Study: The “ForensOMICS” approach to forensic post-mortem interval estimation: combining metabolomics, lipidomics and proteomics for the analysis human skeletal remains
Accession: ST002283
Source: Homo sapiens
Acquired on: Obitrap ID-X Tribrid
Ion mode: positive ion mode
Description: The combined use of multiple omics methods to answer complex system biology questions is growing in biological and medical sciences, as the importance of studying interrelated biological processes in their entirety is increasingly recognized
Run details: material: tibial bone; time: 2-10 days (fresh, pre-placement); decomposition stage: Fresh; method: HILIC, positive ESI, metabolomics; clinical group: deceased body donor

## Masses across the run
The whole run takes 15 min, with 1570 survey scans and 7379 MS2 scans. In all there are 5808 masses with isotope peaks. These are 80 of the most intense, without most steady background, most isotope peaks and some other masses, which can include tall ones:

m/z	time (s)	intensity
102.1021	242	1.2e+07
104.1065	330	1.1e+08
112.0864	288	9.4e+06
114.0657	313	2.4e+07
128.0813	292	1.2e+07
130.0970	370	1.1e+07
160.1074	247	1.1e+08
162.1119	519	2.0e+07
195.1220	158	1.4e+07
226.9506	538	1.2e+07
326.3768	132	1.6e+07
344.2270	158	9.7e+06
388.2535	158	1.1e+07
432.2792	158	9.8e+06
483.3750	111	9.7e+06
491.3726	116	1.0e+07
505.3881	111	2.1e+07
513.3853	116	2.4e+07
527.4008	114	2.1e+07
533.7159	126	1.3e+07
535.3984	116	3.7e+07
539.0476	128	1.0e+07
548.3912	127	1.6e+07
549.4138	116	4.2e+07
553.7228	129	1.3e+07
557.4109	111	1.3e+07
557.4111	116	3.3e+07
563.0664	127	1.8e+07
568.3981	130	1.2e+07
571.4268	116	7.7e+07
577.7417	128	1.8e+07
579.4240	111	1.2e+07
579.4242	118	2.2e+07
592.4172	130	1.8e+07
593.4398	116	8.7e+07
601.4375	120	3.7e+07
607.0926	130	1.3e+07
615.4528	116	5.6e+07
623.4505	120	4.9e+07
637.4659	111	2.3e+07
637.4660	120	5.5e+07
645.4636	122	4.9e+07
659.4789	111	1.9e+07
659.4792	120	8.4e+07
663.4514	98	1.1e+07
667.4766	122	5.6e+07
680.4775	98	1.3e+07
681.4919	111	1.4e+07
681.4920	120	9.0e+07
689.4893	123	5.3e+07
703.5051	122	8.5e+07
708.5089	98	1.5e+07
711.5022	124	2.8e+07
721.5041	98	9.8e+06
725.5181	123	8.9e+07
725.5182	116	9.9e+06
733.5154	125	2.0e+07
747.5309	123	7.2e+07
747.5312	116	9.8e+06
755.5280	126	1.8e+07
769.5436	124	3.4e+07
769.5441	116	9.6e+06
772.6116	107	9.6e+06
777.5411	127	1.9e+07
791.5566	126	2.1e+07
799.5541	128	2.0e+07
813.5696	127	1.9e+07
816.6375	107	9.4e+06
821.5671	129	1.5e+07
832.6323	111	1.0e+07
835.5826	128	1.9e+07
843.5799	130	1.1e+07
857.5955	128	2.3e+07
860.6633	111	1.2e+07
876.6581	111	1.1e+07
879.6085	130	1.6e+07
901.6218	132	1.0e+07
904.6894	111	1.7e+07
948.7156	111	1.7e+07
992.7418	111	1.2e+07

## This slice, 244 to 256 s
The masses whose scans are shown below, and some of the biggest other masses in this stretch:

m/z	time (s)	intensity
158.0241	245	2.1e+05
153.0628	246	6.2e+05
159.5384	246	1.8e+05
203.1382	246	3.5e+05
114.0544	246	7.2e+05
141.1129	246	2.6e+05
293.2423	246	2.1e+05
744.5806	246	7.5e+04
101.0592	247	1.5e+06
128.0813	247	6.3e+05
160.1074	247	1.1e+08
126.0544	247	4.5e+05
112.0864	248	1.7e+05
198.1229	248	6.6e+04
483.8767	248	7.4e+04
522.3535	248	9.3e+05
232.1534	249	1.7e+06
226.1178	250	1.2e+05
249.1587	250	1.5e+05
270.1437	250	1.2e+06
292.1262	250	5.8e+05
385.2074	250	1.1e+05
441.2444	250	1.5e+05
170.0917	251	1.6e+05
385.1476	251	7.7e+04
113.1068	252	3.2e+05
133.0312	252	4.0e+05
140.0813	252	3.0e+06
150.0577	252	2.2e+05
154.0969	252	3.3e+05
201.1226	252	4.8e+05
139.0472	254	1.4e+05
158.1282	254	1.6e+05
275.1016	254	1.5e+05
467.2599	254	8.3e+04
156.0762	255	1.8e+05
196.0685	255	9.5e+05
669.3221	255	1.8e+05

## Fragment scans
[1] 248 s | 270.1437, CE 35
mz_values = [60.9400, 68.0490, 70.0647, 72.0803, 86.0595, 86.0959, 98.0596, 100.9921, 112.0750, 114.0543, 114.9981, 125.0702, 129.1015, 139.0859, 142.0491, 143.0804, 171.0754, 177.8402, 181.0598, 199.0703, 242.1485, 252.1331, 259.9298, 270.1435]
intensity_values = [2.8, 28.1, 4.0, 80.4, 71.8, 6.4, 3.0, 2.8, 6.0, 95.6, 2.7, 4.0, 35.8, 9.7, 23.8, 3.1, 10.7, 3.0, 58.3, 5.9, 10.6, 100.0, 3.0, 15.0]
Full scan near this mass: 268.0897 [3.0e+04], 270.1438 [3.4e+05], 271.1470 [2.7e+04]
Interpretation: C12H20N3O4+; most likely C12H19N3O4 as [M+H]+. No structure assigned. Estimated probability 0.98. Class: Carboxylic acids and derivatives.
Peak assignments: 68.0490: C4H6N+; 72.0803: C4H10N+ (loss of C8H10N2O4); 86.0595: C4H8NO+ (loss of C8H12N2O3); 86.0959: C5H12N+ (loss of C7H8N2O4); 112.0750: C6H10NO+ (loss of C6H10N2O3); 114.0543: C5H8NO2+ (loss of C7H12N2O2); 129.1015: C6H13N2O+ (loss of C6H7NO3); 139.0859: C7H11N2O+ (loss of C5H9NO3); 142.0491: C6H8NO3+ (loss of C6H12N2O); 171.0754: C7H11N2O3+ (loss of C5H9NO); 181.0598: C8H9N2O3+ (loss of C4H11NO); 199.0703: C8H11N2O4+ (loss of C4H9N); 242.1485: C11H20N3O3+ (loss of CO); 252.1331: C12H18N3O3+ (loss of H2O); 270.1435: precursor

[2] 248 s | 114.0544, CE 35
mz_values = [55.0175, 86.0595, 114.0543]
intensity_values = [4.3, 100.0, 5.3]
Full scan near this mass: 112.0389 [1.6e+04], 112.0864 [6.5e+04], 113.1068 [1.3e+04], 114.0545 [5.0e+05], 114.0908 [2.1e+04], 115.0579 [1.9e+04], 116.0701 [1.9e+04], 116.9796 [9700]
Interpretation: The ion is C5H8NO2+. Estimated probability 1.00.
Chance of each structure: 5-aminolevulinic acid, NCC(=O)CCC(=O)O as [M+H-H2O]+, p=0.22; N=C1CCCC(=O)O1 as [M+H]+ (in silico), p=0.08; Glutarimide, O=C1CCCC(=O)N1 as [M+H]+, p=0.07; not listed, p=0.63
Peak assignments: 55.0175: C3H3O+ (loss of C2H5NO); 86.0595: C4H8NO+ (loss of CO); 114.0543: precursor

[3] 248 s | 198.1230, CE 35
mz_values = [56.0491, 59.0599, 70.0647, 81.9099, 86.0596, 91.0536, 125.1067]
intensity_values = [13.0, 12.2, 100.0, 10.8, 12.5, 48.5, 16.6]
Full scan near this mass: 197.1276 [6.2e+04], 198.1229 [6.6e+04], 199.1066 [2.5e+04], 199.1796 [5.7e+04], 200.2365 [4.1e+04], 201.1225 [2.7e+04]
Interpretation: The ion is C9H16N3O2+. Estimated probability 0.97.
Peak assignments: 56.0491: C3H6N+ (loss of C6H10N2O2); 59.0599: C2H7N2+ (loss of C7H9NO2); 70.0647: C4H8N+ (loss of C5H8N2O2); 86.0596: C4H8NO+ (loss of C5H8N2O); 91.0536: C7H7+ (loss of C2H9N3O2); 125.1067: C7H13N2+ (loss of C2H3NO2)

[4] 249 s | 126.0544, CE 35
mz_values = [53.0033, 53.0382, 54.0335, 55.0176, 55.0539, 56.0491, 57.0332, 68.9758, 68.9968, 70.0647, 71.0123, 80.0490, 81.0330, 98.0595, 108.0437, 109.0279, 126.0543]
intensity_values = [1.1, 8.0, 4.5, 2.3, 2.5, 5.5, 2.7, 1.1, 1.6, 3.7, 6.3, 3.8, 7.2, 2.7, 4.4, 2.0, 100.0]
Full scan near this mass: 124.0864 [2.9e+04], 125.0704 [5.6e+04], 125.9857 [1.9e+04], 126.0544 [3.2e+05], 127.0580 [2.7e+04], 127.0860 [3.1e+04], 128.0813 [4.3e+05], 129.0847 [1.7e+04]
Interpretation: The ion is C6H8NO2+. Estimated probability 1.00.
Peak assignments: 53.0382: C4H5+ (loss of C2H3NO2); 54.0335: C3H4N+ (loss of C3H4O2); 55.0176: C3H3O+ (loss of C3H5NO); 55.0539: C4H7+ (loss of C2HNO2); 56.0491: C3H6N+ (loss of C3H2O2); 57.0332: C3H5O+ (loss of C3H3NO); 68.9968: C3HO2+ (loss of C3H7N); 70.0647: C4H8N+ (loss of C2O2); 71.0123: C3H3O2+ (loss of C3H5N); 80.0490: C5H6N+ (loss of CH2O2); 81.0330: C5H5O+ (loss of CH3NO); 98.0595: C5H8NO+ (loss of CO); 108.0437: C6H6NO+ (loss of H2O); 109.0279: C6H5O2+ (loss of NH3); 126.0543: precursor

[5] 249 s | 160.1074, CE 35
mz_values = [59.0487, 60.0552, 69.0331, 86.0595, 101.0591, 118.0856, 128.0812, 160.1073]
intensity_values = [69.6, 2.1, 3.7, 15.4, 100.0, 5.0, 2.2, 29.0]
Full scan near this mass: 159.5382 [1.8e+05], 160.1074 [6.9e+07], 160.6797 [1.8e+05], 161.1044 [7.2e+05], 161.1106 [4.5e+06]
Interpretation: C6H14N3O2+; most likely C6H13N3O2 as [M+H]+. No structure assigned. Estimated probability 1.00. Class: Carboxylic acids and derivatives.
Chance of each structure for C6H13N3O2 [M+H]+: Guanidinobutyric acid methyl ester, COC(=O)CCCNC(=N)N, p=0.49; not listed, p=0.51
Peak assignments: 59.0487: C3H7O+ (loss of C3H7N3O); 86.0595: C4H8NO+ (loss of C2H6N2O); 101.0591: C5H9O2+ (loss of CH5N3); 118.0856: C5H12NO2+ (loss of CH2N2); 160.1073: precursor

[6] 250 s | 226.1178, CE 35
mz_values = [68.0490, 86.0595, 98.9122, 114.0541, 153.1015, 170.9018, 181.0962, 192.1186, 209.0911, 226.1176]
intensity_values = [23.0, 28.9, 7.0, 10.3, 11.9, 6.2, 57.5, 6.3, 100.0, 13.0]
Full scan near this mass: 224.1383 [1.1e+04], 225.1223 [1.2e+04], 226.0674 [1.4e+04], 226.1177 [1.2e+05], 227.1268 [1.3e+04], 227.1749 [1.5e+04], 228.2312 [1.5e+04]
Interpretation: C10H16N3O3+; most likely C10H15N3O3 as [M+H]+. No structure assigned. Estimated probability 0.75. Class: Carboxylic acids and derivatives.
Peak assignments: 68.0490: C4H6N+ (loss of C6H10N2O3); 86.0595: C4H8NO+ (loss of C6H8N2O2); 114.0541: C5H8NO2+ (loss of C5H8N2O); 153.1015: C8H13N2O+ (loss of C2H3NO2); 181.0962: C9H13N2O2+ (loss of CH3NO); 209.0911: C10H13N2O3+ (loss of NH3); 226.1176: precursor

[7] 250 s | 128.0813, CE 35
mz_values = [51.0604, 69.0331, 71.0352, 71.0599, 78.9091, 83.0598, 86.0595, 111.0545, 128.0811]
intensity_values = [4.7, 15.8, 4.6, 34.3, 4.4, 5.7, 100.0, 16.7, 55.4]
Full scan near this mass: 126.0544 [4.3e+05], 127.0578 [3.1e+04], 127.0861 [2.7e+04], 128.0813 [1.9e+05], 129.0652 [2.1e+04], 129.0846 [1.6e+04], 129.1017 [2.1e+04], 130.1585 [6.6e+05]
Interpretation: The ion is C5H10N3O+. Estimated probability 1.00.
Peak assignments: 69.0331: C4H5O+ (loss of CH5N3); 71.0599: C3H7N2+ (loss of C2H3NO); 83.0598: C4H7N2+ (loss of CH3NO); 86.0595: C4H8NO+ (loss of CH2N2); 111.0545: C5H7N2O+ (loss of NH3); 128.0811: precursor

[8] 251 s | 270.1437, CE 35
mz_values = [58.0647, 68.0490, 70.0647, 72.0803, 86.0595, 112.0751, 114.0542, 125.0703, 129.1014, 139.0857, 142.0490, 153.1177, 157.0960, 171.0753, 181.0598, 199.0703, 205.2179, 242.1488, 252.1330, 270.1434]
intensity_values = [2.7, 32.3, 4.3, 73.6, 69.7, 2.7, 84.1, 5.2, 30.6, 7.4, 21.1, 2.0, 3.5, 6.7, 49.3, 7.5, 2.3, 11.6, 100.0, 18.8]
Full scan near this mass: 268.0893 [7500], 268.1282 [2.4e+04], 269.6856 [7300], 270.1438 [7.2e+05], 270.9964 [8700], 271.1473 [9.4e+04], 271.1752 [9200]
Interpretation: C12H20N3O4+; most likely C12H19N3O4 as [M+H]+. No structure assigned. Estimated probability 0.98. Class: Carboxylic acids and derivatives.
Peak assignments: 68.0490: C4H6N+; 70.0647: C4H8N+; 72.0803: C4H10N+ (loss of C8H10N2O4); 86.0595: C4H8NO+ (loss of C8H12N2O3); 114.0542: C5H8NO2+ (loss of C7H12N2O2); 125.0703: C6H9N2O+ (loss of C6H11NO3); 129.1014: C6H13N2O+ (loss of C6H7NO3); 139.0857: C7H11N2O+ (loss of C5H9NO3); 142.0490: C6H8NO3+ (loss of C6H12N2O); 171.0753: C7H11N2O3+ (loss of C5H9NO); 181.0598: C8H9N2O3+ (loss of C4H11NO); 199.0703: C8H11N2O4+ (loss of C4H9N); 242.1488: C11H20N3O3+ (loss of CO); 252.1330: C12H18N3O3+ (loss of H2O); 270.1434: precursor

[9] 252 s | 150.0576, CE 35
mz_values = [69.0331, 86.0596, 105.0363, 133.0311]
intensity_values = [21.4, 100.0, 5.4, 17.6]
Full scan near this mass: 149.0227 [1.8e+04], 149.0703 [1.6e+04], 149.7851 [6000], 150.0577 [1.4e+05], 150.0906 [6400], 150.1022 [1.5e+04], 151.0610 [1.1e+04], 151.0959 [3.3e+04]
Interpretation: C5H12NO2S+; most likely C5H11NO2S as [M+H]+. No structure assigned. Estimated probability 0.96.
Chance of each structure for C5H11NO2S [M+H]+: 4-methylsulfinylbutanamide, CS(=O)CCCC(N)=O, p=0.11; not listed, p=0.89
Peak assignments: 69.0331: C4H5O+; 86.0596: C4H8NO+ (loss of CH4OS); 105.0363: C4H9OS+ (loss of CH3NO); 133.0311: C5H9O2S+ (loss of NH3)

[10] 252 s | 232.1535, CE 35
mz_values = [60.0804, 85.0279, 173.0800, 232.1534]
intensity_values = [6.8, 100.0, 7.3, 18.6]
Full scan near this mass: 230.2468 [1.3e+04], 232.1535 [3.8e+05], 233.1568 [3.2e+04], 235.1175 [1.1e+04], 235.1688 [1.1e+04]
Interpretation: [M+H]+ of CAR 4:0, C11H21NO4 (rule-based lipid annotation).
Peak assignments: 60.0804: C3H10N+ (loss of C8H12O4); 85.0279: C4H5O2+ (loss of C7H17NO2); 173.0800: C8H13O4+ (loss of C3H9N); 232.1534: precursor

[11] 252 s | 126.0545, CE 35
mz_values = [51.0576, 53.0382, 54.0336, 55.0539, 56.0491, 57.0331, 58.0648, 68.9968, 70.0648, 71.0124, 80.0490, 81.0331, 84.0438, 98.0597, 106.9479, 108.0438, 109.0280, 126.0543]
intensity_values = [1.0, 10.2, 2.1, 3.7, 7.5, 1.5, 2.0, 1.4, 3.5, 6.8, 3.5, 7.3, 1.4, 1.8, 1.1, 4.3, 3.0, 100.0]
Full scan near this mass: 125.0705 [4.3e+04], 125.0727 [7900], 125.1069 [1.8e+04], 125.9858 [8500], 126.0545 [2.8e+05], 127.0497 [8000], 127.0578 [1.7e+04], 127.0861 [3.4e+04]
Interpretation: The ion is C6H8NO2+. Estimated probability 1.00.
Peak assignments: 53.0382: C4H5+ (loss of C2H3NO2); 54.0336: C3H4N+ (loss of C3H4O2); 55.0539: C4H7+ (loss of C2HNO2); 56.0491: C3H6N+ (loss of C3H2O2); 57.0331: C3H5O+ (loss of C3H3NO); 68.9968: C3HO2+ (loss of C3H7N); 70.0648: C4H8N+ (loss of C2O2); 71.0124: C3H3O2+ (loss of C3H5N); 80.0490: C5H6N+ (loss of CH2O2); 81.0331: C5H5O+ (loss of CH3NO); 84.0438: C4H6NO+ (loss of C2H2O); 98.0597: C5H8NO+ (loss of CO); 108.0438: C6H6NO+ (loss of H2O); 109.0280: C6H5O2+ (loss of NH3); 126.0543: precursor

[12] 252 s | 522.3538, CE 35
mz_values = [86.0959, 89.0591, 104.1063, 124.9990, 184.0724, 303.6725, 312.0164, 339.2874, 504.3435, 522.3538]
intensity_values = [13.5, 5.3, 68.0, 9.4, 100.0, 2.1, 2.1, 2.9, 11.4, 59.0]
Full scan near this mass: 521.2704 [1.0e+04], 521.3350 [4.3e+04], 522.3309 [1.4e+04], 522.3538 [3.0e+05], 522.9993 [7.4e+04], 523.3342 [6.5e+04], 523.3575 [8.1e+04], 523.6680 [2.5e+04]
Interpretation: Lipid: LPC 18:1 (C26H52NO7P, [M+H]+). Double-bond position and branching are not determined.
Peak assignments: 86.0959: C5H12N+; 104.1063: C5H14NO+; 124.9990: C2H6O4P+; 184.0724: C5H15NO4P+; 504.3435: C26H51NO6P+ (loss of H2O); 522.3538: precursor

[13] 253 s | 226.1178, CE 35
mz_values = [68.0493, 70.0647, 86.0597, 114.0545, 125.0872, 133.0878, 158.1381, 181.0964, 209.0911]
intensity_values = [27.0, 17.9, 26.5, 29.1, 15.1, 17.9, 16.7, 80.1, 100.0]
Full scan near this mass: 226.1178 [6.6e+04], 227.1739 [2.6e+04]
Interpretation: C10H16N3O3+; most likely C10H15N3O3 as [M+H]+. No structure assigned. Estimated probability 0.74. Class: Carboxylic acids and derivatives.
Peak assignments: 68.0493: C4H6N+ (loss of C6H10N2O3); 70.0647: C4H8N+ (loss of C6H8N2O3); 86.0597: C4H8NO+ (loss of C6H8N2O2); 114.0545: C5H8NO2+ (loss of C5H8N2O); 133.0878: C9H11N+•; 181.0964: C9H13N2O2+ (loss of CH3NO); 209.0911: C10H13N2O3+ (loss of NH3)

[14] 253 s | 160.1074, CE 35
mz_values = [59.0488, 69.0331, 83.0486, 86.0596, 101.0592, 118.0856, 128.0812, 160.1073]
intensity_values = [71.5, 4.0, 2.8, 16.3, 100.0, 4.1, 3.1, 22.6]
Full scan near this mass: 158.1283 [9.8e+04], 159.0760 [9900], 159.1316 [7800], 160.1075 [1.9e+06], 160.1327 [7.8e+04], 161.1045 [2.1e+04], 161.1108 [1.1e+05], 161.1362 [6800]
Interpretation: C6H14N3O2+; most likely C6H13N3O2 as [M+H]+. No structure assigned. Estimated probability 1.00. Class: Carboxylic acids and derivatives.
Chance of each structure for C6H13N3O2 [M+H]+: Guanidinobutyric acid methyl ester, COC(=O)CCCNC(=N)N, p=0.49; not listed, p=0.51
Peak assignments: 59.0488: C3H7O+ (loss of C3H7N3O); 69.0331: C4H5O+ (loss of C2H9N3O); 86.0596: C4H8NO+ (loss of C2H6N2O); 101.0592: C5H9O2+ (loss of CH5N3); 118.0856: C5H12NO2+ (loss of CH2N2); 160.1073: precursor

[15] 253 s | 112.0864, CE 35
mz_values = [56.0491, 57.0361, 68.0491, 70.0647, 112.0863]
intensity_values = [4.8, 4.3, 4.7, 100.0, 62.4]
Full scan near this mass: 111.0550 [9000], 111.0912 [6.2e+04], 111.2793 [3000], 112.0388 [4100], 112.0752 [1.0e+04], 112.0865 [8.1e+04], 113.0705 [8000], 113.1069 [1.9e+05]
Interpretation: The ion is C5H10N3+. Estimated probability 0.99.
Peak assignments: 56.0491: C3H6N+ (loss of C2H4N2); 68.0491: C4H6N+ (loss of CH4N2); 70.0647: C4H8N+ (loss of CH2N2); 112.0863: precursor

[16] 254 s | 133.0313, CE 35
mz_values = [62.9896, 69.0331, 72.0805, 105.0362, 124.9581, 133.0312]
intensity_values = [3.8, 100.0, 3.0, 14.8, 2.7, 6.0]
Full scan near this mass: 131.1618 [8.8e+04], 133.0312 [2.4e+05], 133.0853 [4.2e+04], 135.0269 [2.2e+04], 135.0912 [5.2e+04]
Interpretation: Elutes with scan 9, and together they fit one molecule, C5H11NO2S, as [M+H]+ there and [M+H-NH3]+ here. The ion is then C5H9O2S+.
Peak assignments: 69.0331: C4H5O+ (loss of CH4OS); 105.0362: C4H9OS+ (loss of CO); 133.0312: precursor

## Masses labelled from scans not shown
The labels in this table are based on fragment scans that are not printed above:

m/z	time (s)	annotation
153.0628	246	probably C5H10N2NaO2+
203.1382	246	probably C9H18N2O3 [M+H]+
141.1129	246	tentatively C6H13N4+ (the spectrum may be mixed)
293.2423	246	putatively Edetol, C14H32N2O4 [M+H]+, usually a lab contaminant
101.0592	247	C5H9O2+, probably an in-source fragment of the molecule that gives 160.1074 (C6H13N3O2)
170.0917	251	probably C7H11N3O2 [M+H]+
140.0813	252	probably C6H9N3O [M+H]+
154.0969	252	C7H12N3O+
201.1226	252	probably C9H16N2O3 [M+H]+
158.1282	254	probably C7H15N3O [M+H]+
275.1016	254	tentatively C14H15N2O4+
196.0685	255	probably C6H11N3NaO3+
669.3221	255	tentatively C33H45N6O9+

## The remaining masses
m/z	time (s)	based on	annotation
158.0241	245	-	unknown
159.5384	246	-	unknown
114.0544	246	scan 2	C5H8NO2+
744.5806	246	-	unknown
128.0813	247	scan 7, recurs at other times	C5H10N3O+ (perhaps background, or a peak's tail)
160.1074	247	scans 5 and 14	probably C6H13N3O2 [M+H]+
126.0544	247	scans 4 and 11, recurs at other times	C6H8NO2+ (perhaps background, or a peak's tail)
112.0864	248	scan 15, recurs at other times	C5H10N3+ (perhaps background, or a peak's tail)
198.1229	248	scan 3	C9H16N3O2+
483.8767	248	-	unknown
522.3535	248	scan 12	LPC 18:1, C26H52NO7P [M+H]+
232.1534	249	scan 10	CAR 4:0, C11H21NO4 [M+H]+
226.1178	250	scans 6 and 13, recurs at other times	probably C10H15N3O3 [M+H]+ (perhaps background, or a peak's tail)
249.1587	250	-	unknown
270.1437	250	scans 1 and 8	probably C12H19N3O4 [M+H]+
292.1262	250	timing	probably [M+Na]+ of the molecule that gives 270.1437 (C12H19N3O4)
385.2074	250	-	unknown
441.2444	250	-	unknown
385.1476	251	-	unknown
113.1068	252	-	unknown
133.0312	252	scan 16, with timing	probably [M+H-NH3]+ of the molecule that gives 150.0577 (C5H11NO2S)
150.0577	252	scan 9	probably C5H11NO2S [M+H]+
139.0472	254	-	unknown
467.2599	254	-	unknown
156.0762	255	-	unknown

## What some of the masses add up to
- At 247 s, 2 masses probably come from one molecule, C6H13N3O2: 160.1074 [M+H]+ and 101.0592 fragment.
- At 250 s, 2 masses probably come from one molecule, C12H19N3O4: 270.1437 [M+H]+ and 292.1262 [M+Na]+.
- At 252 s, 2 masses probably come from one molecule, C5H11NO2S: 150.0577 [M+H]+ and 133.0312 [M+H-NH3]+.